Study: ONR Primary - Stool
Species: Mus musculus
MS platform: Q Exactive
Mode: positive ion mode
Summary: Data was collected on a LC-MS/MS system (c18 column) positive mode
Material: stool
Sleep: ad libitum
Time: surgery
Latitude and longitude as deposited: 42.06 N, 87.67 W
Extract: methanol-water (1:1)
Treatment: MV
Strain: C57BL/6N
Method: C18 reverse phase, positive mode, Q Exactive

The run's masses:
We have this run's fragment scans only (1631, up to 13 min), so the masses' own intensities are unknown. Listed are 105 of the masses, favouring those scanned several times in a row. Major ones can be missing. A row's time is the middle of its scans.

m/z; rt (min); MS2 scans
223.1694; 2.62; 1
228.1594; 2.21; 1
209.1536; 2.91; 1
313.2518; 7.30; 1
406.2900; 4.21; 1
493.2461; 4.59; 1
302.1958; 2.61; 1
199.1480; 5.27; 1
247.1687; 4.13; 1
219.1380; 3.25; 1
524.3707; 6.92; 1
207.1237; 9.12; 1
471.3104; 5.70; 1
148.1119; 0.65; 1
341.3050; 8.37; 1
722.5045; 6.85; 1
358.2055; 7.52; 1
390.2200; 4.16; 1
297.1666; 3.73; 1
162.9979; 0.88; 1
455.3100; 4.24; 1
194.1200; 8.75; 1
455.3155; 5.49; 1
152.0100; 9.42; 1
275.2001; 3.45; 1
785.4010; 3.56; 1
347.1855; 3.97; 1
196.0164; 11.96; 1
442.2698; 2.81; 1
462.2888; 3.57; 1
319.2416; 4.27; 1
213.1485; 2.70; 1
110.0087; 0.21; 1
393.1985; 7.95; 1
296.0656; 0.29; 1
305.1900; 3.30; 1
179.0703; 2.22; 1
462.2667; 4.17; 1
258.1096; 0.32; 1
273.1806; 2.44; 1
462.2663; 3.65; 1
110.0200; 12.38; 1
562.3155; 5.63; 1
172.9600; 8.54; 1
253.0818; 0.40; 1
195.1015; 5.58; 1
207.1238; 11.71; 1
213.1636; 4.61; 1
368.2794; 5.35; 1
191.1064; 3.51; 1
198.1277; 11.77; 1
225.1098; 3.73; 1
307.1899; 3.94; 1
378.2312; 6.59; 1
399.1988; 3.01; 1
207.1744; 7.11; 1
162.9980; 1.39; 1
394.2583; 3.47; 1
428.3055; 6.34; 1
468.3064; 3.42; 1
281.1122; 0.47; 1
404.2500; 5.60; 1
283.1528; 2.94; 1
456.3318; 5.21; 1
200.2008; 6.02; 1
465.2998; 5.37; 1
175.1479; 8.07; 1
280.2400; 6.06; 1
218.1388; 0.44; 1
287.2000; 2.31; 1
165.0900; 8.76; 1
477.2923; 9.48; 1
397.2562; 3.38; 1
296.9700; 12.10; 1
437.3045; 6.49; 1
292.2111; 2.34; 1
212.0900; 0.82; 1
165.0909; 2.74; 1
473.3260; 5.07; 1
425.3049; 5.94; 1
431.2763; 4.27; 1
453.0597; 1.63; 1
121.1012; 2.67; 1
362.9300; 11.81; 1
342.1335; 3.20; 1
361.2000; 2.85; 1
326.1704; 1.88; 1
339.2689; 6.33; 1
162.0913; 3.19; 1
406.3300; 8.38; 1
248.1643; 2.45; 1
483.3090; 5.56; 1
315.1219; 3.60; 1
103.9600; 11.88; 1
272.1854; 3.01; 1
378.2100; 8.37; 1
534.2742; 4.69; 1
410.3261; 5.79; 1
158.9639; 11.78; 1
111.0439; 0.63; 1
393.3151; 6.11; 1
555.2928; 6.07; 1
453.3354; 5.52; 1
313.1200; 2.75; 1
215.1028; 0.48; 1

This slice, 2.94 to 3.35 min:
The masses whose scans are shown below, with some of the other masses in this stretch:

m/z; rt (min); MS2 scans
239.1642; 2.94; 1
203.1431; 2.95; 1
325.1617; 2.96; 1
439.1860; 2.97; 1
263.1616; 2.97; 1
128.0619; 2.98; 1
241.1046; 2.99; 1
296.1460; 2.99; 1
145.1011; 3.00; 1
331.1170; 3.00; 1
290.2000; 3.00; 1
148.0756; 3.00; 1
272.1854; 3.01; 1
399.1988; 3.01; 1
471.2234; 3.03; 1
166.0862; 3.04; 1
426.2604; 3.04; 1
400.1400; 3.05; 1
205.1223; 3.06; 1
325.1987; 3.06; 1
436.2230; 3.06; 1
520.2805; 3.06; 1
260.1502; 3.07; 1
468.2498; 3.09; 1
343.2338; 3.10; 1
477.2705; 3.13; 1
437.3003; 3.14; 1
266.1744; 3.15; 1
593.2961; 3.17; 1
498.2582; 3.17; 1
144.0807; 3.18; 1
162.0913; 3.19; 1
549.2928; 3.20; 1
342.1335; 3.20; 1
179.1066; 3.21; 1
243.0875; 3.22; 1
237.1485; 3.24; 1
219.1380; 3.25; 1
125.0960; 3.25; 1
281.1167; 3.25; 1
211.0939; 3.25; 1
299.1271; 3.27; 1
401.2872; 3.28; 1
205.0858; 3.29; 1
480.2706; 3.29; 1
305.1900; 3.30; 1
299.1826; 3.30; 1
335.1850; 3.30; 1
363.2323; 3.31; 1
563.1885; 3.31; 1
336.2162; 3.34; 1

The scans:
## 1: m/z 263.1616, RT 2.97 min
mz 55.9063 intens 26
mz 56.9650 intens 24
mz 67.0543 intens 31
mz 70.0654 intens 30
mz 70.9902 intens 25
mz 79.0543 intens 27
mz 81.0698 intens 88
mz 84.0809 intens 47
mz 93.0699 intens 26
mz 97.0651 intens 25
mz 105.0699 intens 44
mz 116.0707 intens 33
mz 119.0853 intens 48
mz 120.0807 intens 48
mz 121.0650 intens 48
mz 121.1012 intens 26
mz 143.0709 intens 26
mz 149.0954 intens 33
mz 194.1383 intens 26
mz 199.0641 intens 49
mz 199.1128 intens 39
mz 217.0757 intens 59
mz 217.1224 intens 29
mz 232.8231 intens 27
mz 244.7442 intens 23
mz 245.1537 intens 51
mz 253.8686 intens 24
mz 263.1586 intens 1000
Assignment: Small ions: 143.0709 C7H11O3+, 121.1012 C9H13+, 116.0707 C5H10NO2+, 97.0651 C6H9O+, 93.0699 C7H9+, 84.0809 C5H10N+, 81.0698 C6H9+, 79.0543 C6H7+, 70.0654 C4H8N+, 67.0543 C5H7+. Possible markers: 84.0809 (lysine or pipecolate immonium), 70.0654 (proline immonium).

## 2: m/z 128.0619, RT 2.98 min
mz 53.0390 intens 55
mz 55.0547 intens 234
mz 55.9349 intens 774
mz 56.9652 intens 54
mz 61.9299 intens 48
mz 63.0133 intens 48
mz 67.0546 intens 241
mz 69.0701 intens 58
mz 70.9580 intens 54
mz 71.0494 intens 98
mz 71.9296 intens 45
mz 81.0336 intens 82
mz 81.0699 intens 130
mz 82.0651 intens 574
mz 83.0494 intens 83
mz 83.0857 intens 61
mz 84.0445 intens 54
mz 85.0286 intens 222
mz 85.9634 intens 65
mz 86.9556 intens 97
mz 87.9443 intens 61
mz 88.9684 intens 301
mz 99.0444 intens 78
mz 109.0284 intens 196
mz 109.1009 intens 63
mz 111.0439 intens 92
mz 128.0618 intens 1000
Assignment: Likely inorganic or metal-containing ion. A better scan would help confirm this. Estimated probability 0.78.

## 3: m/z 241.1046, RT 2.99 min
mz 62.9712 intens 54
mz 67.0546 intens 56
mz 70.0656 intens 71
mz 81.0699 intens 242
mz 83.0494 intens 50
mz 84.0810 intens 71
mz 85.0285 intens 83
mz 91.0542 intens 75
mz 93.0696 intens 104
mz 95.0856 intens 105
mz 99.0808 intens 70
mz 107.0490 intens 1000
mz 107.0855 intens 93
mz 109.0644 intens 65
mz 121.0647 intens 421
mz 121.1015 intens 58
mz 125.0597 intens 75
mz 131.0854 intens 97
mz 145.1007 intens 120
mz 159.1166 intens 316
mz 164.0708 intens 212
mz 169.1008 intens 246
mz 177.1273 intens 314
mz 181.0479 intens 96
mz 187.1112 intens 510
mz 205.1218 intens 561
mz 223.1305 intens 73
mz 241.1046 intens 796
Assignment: Tentative composition C10H18NaO5+. Another ion of the same compound would help confirm this.

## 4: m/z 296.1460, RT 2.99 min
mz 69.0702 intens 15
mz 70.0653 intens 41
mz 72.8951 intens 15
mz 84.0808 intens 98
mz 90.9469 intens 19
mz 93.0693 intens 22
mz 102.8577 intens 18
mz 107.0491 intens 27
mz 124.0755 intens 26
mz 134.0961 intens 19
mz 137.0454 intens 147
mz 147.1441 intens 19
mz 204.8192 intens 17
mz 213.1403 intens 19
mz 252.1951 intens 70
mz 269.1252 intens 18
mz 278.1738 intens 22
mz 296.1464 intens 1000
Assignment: Tentative composition C19H22NS+. A better scan would help confirm this.

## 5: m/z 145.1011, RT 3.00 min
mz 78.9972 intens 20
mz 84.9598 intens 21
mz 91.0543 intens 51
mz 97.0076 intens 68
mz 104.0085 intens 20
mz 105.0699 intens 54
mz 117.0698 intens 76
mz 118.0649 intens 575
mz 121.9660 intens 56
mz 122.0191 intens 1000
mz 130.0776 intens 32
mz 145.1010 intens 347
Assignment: The ion is C11H13+. A better scan would help confirm this. Some main peaks are unassigned, so the spectrum may be mixed.

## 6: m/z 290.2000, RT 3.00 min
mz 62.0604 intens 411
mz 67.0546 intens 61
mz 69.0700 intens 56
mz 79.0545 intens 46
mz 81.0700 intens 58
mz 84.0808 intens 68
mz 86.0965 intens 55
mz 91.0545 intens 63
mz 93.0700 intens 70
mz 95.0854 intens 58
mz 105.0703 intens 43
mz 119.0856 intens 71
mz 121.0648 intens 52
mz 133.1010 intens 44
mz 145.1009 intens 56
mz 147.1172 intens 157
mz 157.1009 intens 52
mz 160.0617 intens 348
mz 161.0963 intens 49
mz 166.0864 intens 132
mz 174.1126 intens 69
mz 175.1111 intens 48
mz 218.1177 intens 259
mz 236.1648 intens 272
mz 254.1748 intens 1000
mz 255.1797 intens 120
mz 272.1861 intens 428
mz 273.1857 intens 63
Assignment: Small ions: 95.0854 C7H11+, 86.0965 C5H12N+, 84.0808 C5H10N+, 81.0700 C6H9+, 69.0700 C5H9+, 67.0546 C5H7+, 62.0604 C2H8NO+.

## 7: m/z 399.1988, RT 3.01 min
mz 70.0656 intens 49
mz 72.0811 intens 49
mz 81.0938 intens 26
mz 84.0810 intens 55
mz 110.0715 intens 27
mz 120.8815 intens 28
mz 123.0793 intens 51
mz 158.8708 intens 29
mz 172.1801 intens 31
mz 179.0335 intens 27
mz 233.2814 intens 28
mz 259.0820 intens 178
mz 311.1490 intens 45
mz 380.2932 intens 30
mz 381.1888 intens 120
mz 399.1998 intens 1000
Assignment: Losses from the precursor: H2O to 381.1888. Small ions: 172.1801 C9H22N3+, 110.0715 C5H8N3+, 84.0810 C5H10N+, 72.0811 C4H10N+, 70.0656 C4H8N+. Possible markers: 110.0715 (histidine immonium), 84.0810 (lysine or pipecolate immonium), 70.0656 (proline immonium).

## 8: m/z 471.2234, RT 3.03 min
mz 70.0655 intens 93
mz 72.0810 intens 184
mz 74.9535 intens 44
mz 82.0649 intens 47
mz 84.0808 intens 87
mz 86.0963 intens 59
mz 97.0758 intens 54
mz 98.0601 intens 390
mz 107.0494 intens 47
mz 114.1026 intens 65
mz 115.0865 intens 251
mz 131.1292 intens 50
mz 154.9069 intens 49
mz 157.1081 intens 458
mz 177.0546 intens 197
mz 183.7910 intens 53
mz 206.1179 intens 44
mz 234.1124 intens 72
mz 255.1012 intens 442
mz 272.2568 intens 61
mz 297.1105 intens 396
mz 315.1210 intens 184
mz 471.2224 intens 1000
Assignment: Formula candidates: C24H31N4O6+, score 0.21. Small ions: 157.1081 C6H13N4O+, 131.1292 C5H15N4+, 115.0865 C5H11N2O+, 114.1026 C5H12N3+, 107.0494 C7H7O+, 98.0601 C5H8NO+, 97.0758 C5H9N2+, 86.0963 C5H12N+, 84.0808 C5H10N+, 82.0649 C5H8N+, 72.0810 C4H10N+, 70.0655 C4H8N+. Possible markers: 84.0808 (lysine or pipecolate immonium), 70.0655 (proline immonium).

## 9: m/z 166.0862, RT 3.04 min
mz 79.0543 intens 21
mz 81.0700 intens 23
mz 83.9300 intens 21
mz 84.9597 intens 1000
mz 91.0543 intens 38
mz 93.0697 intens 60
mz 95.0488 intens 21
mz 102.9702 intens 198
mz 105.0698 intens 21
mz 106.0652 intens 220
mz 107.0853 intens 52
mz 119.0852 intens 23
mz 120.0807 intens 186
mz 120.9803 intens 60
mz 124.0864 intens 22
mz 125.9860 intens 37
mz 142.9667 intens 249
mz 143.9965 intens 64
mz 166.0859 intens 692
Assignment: Likely formula C9H11NO2 ([M+H]+, ion C9H12NO2+). Some main peaks are unassigned, so the spectrum may be mixed.

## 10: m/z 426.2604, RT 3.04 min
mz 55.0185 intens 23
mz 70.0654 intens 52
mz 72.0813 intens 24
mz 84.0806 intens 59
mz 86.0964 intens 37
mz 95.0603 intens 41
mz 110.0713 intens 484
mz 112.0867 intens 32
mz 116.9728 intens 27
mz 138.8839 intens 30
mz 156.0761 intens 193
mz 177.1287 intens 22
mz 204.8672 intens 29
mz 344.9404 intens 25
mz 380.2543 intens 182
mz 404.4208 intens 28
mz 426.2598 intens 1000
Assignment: Formula candidates: C21H36N3O6+, score 0.44. Losses from the precursor: CH2O2 to 380.2543. Small ions: 156.0761 C6H10N3O2+, 112.0867 C5H10N3+, 110.0713 C5H8N3+, 95.0603 C5H7N2+, 86.0964 C5H12N+, 84.0806 C5H10N+, 72.0813 C4H10N+, 70.0654 C4H8N+. Possible markers: 110.0713 (histidine immonium).

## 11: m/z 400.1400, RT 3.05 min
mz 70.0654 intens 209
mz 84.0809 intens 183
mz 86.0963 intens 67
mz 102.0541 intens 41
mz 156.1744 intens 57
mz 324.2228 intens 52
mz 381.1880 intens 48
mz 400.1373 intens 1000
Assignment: Formula candidates: C21H22NO7+, score 0.18. Small ions: 156.1744 C10H22N+, 86.0963 C5H12N+, 84.0809 C5H10N+, 70.0654 C4H8N+. Possible markers: 86.0963 (leucine or isoleucine immonium), 84.0809 (lysine or pipecolate immonium), 70.0654 (proline immonium).

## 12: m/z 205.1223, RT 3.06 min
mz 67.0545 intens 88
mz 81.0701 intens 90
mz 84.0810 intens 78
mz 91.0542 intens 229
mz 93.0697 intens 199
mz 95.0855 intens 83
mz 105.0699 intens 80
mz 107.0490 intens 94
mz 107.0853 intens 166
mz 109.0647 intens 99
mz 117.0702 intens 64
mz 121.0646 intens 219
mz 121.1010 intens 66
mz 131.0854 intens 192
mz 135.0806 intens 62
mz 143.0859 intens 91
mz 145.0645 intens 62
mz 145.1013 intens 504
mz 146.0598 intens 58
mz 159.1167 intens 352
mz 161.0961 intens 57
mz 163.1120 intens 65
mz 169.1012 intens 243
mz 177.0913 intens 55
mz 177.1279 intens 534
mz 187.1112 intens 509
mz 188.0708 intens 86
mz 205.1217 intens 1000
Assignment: Losses from the precursor: H2O to 187.1112, CO to 177.1279, CH2O2 to 159.1167, C2H4O2 to 145.1013. Small ions: 163.1120 C11H15O+, 159.1167 C12H15+, 145.1013 C11H13+, 143.0859 C11H11+, 135.0806 C9H11O+, 131.0854 C10H11+, 121.1010 C9H13+, 121.0646 C8H9O+, 117.0702 C9H9+, 109.0647 C7H9O+, 107.0853 C8H11+, 107.0490 C7H7O+, 105.0699 C8H9+, 95.0855 C7H11+, 93.0697 C7H9+, 91.0542 C7H7+, 84.0810 C5H10N+, 81.0701 C6H9+, 67.0545 C5H7+. Possible markers: 91.0542 (benzyl or tropylium).

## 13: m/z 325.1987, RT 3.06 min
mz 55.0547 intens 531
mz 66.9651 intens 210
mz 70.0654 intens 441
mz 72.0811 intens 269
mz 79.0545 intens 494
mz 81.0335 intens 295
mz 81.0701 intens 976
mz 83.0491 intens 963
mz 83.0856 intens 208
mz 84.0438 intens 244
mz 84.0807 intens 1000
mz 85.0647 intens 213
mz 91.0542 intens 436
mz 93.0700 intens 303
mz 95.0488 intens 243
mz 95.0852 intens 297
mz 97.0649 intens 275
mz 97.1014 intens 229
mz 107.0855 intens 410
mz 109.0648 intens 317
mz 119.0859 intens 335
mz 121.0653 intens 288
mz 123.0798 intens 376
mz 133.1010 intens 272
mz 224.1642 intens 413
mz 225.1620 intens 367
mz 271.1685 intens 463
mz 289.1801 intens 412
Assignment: Small ions: 133.1010 C10H13+, 121.0653 C8H9O+, 119.0859 C9H11+, 109.0648 C7H9O+, 107.0855 C8H11+, 97.1014 C7H13+, 97.0649 C6H9O+, 95.0852 C7H11+, 93.0700 C7H9+, 91.0542 C7H7+, 85.0647 C5H9O+, 84.0807 C5H10N+, 84.0438 C4H6NO+, 83.0856 C6H11+, 83.0491 C5H7O+, 81.0701 C6H9+, 81.0335 C5H5O+, 79.0545 C6H7+, 72.0811 C4H10N+, 70.0654 C4H8N+, 55.0547 C4H7+. Possible markers: 91.0542 (benzyl or tropylium), 84.0807 (lysine or pipecolate immonium), 84.0438 (glutamate or glutamine fragment).

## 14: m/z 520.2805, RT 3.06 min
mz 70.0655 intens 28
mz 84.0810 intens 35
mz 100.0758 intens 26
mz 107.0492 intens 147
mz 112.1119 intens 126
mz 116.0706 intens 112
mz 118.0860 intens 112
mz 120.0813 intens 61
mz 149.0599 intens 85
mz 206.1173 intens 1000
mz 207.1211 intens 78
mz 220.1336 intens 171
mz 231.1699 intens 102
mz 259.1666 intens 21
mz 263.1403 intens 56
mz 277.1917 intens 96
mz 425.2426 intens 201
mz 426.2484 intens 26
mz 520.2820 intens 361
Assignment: Tentative composition C30H38N3O5+. A better scan would help confirm this. Estimated probability 0.82.
Assigned peaks: m/z 107.0492 C7H7O+; m/z 112.1119 C7H14N+; m/z 116.0706 C5H10NO2+; m/z 118.0860 C5H12NO2+; m/z 120.0813 C8H10N+; m/z 149.0599 C9H9O2+; m/z 206.1173 C12H16NO2+; m/z 220.1336 C13H18NO2+; m/z 231.1699 C11H23N2O3+; m/z 277.1917 C16H25N2O2+; m/z 425.2426 C25H33N2O4+ (loss of C5H5NO); m/z 520.2820 C30H38N3O5+ (precursor)

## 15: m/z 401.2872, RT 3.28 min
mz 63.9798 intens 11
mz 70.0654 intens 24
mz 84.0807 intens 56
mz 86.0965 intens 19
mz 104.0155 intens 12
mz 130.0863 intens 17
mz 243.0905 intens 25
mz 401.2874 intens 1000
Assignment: Small ions: 130.0863 C6H12NO2+, 86.0965 C5H12N+, 84.0807 C5H10N+, 70.0654 C4H8N+. Possible markers: 86.0965 (leucine or isoleucine immonium), 84.0807 (lysine or pipecolate immonium), 70.0654 (proline immonium).

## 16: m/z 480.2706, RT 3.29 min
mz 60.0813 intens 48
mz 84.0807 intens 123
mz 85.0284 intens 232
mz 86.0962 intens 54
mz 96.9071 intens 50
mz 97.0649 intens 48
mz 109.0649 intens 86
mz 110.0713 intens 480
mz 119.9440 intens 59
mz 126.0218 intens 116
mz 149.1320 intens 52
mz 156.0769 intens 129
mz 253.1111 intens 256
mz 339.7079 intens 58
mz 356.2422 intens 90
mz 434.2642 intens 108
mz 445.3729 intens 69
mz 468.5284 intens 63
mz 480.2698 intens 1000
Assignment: Losses from the precursor: CH2O2 to 434.2642. Small ions: 156.0769 C6H10N3O2+, 149.1320 C11H17+, 110.0713 C5H8N3+, 109.0649 C7H9O+, 97.0649 C6H9O+, 86.0962 C5H12N+, 85.0284 C4H5O2+, 84.0807 C5H10N+, 60.0813 C3H10N+. Possible markers: 110.0713 (histidine immonium), 85.0284 (the acylcarnitine marker), 84.0807 (lysine or pipecolate immonium).

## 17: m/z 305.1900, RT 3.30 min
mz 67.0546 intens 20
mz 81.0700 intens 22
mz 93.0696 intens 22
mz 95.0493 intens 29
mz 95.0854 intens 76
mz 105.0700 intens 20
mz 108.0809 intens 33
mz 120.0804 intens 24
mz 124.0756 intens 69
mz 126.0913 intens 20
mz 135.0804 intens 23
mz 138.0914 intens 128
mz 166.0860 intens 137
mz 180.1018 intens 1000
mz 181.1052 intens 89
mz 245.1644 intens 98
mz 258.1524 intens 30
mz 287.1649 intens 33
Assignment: Small ions: 95.0854 C7H11+.

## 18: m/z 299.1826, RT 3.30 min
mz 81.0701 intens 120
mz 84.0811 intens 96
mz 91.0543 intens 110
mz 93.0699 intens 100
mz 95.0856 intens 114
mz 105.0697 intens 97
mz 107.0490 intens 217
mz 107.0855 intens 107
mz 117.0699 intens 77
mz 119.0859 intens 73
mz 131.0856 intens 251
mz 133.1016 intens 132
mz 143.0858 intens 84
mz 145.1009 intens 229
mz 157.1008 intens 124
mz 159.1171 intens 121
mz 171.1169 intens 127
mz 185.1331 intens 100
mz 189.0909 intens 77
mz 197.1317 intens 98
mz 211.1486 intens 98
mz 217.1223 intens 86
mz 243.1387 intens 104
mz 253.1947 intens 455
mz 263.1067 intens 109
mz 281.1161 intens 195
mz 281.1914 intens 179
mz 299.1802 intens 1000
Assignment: Small ions: 171.1169 C13H15+, 159.1171 C12H15+, 157.1008 C12H13+, 145.1009 C11H13+, 143.0858 C11H11+, 133.1016 C10H13+, 131.0856 C10H11+, 119.0859 C9H11+, 117.0699 C9H9+, 107.0855 C8H11+, 105.0697 C8H9+, 95.0856 C7H11+, 93.0699 C7H9+, 91.0543 C7H7+, 84.0811 C5H10N+, 81.0701 C6H9+. Possible markers: 91.0543 (benzyl or tropylium), 84.0811 (lysine or pipecolate immonium).

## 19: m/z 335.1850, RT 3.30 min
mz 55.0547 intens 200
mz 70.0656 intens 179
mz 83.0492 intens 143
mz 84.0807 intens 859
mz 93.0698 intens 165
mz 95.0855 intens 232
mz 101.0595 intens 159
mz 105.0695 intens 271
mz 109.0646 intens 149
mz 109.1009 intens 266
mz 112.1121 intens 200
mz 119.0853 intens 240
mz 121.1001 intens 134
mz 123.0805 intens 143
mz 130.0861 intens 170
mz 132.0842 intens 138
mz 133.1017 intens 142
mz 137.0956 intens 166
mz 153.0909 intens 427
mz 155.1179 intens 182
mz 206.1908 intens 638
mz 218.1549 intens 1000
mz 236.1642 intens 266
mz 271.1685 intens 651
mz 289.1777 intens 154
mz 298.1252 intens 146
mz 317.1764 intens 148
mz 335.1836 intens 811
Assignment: Losses from the precursor: CH2O2 + H2O to 271.1685. Small ions: 155.1179 C8H15N2O+, 133.1017 C10H13+, 130.0861 C6H12NO2+, 123.0805 C8H11O+, 119.0853 C9H11+, 112.1121 C7H14N+, 109.1009 C8H13+, 109.0646 C7H9O+, 105.0695 C8H9+, 101.0595 C5H9O2+, 95.0855 C7H11+, 93.0698 C7H9+, 84.0807 C5H10N+, 83.0492 C5H7O+, 70.0656 C4H8N+, 55.0547 C4H7+. Possible markers: 84.0807 (lysine or pipecolate immonium), 70.0656 (proline immonium).

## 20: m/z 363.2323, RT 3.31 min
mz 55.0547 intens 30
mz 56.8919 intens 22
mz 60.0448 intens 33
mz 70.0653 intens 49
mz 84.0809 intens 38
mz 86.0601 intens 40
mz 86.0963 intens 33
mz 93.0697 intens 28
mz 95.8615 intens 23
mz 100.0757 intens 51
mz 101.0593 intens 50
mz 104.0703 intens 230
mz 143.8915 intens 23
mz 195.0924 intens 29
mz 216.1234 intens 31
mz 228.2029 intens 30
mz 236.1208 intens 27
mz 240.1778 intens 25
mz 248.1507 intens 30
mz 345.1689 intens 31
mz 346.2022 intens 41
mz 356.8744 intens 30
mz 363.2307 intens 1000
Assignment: Small ions: 104.0703 C4H10NO2+, 100.0757 C5H10NO+, 93.0697 C7H9+, 86.0963 C5H12N+, 86.0601 C4H8NO+, 84.0809 C5H10N+, 70.0653 C4H8N+, 60.0448 C2H6NO+, 55.0547 C4H7+. Possible markers: 84.0809 (lysine or pipecolate immonium), 70.0653 (proline immonium).

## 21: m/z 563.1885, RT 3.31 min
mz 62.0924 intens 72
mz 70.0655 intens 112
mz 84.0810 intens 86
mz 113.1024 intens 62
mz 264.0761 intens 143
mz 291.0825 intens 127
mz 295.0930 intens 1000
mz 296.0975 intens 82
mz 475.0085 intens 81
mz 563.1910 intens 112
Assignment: Small ions: 84.0810 C5H10N+, 70.0655 C4H8N+.

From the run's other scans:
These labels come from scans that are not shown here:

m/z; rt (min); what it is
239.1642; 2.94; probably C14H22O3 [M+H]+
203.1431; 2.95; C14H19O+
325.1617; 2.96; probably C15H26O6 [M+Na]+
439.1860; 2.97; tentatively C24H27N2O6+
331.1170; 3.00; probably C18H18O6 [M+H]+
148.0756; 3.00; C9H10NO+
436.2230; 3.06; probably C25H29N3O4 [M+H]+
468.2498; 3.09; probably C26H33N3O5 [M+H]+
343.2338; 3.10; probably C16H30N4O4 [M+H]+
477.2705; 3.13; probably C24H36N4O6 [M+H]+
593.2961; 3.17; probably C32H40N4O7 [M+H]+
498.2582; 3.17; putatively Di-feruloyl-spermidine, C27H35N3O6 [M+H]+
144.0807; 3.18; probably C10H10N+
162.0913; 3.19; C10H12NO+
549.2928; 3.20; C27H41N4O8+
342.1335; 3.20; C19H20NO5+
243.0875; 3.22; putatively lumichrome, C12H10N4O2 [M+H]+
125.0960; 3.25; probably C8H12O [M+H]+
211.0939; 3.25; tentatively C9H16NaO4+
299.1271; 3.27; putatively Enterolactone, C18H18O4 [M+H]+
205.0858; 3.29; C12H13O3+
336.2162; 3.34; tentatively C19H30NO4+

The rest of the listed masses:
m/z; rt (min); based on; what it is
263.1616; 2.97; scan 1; not assigned
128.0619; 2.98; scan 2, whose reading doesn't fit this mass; not assigned
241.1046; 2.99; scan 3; tentatively C10H18NaO5+
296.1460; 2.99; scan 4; tentatively C19H22NS+
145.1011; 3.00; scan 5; probably C11H13+ (the spectrum may be mixed)
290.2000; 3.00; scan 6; not assigned
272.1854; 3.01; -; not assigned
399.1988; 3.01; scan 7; not assigned
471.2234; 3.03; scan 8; not assigned
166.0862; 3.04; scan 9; probably C9H11NO2 [M+H]+ (the spectrum may be mixed)
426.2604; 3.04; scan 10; not assigned
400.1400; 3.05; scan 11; not assigned
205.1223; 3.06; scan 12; not assigned
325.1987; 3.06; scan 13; not assigned
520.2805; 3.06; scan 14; tentatively C30H38N3O5+
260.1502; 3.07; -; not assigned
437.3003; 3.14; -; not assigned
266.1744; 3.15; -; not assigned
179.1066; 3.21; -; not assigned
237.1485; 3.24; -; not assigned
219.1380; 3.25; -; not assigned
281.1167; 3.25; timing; probably [M+H-H2O]+ of the molecule that gives 299.1271 (putatively Enterolactone)
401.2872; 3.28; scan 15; not assigned
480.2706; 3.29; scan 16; not assigned
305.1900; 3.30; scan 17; not assigned
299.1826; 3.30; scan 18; not assigned
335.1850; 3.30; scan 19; not assigned
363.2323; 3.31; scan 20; not assigned
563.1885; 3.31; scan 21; not assigned

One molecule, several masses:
- At 3.27 min, 2 masses probably come from one molecule, putatively Enterolactone (C18H18O4): 299.1271 [M+H]+ and 281.1167 [M+H-H2O]+.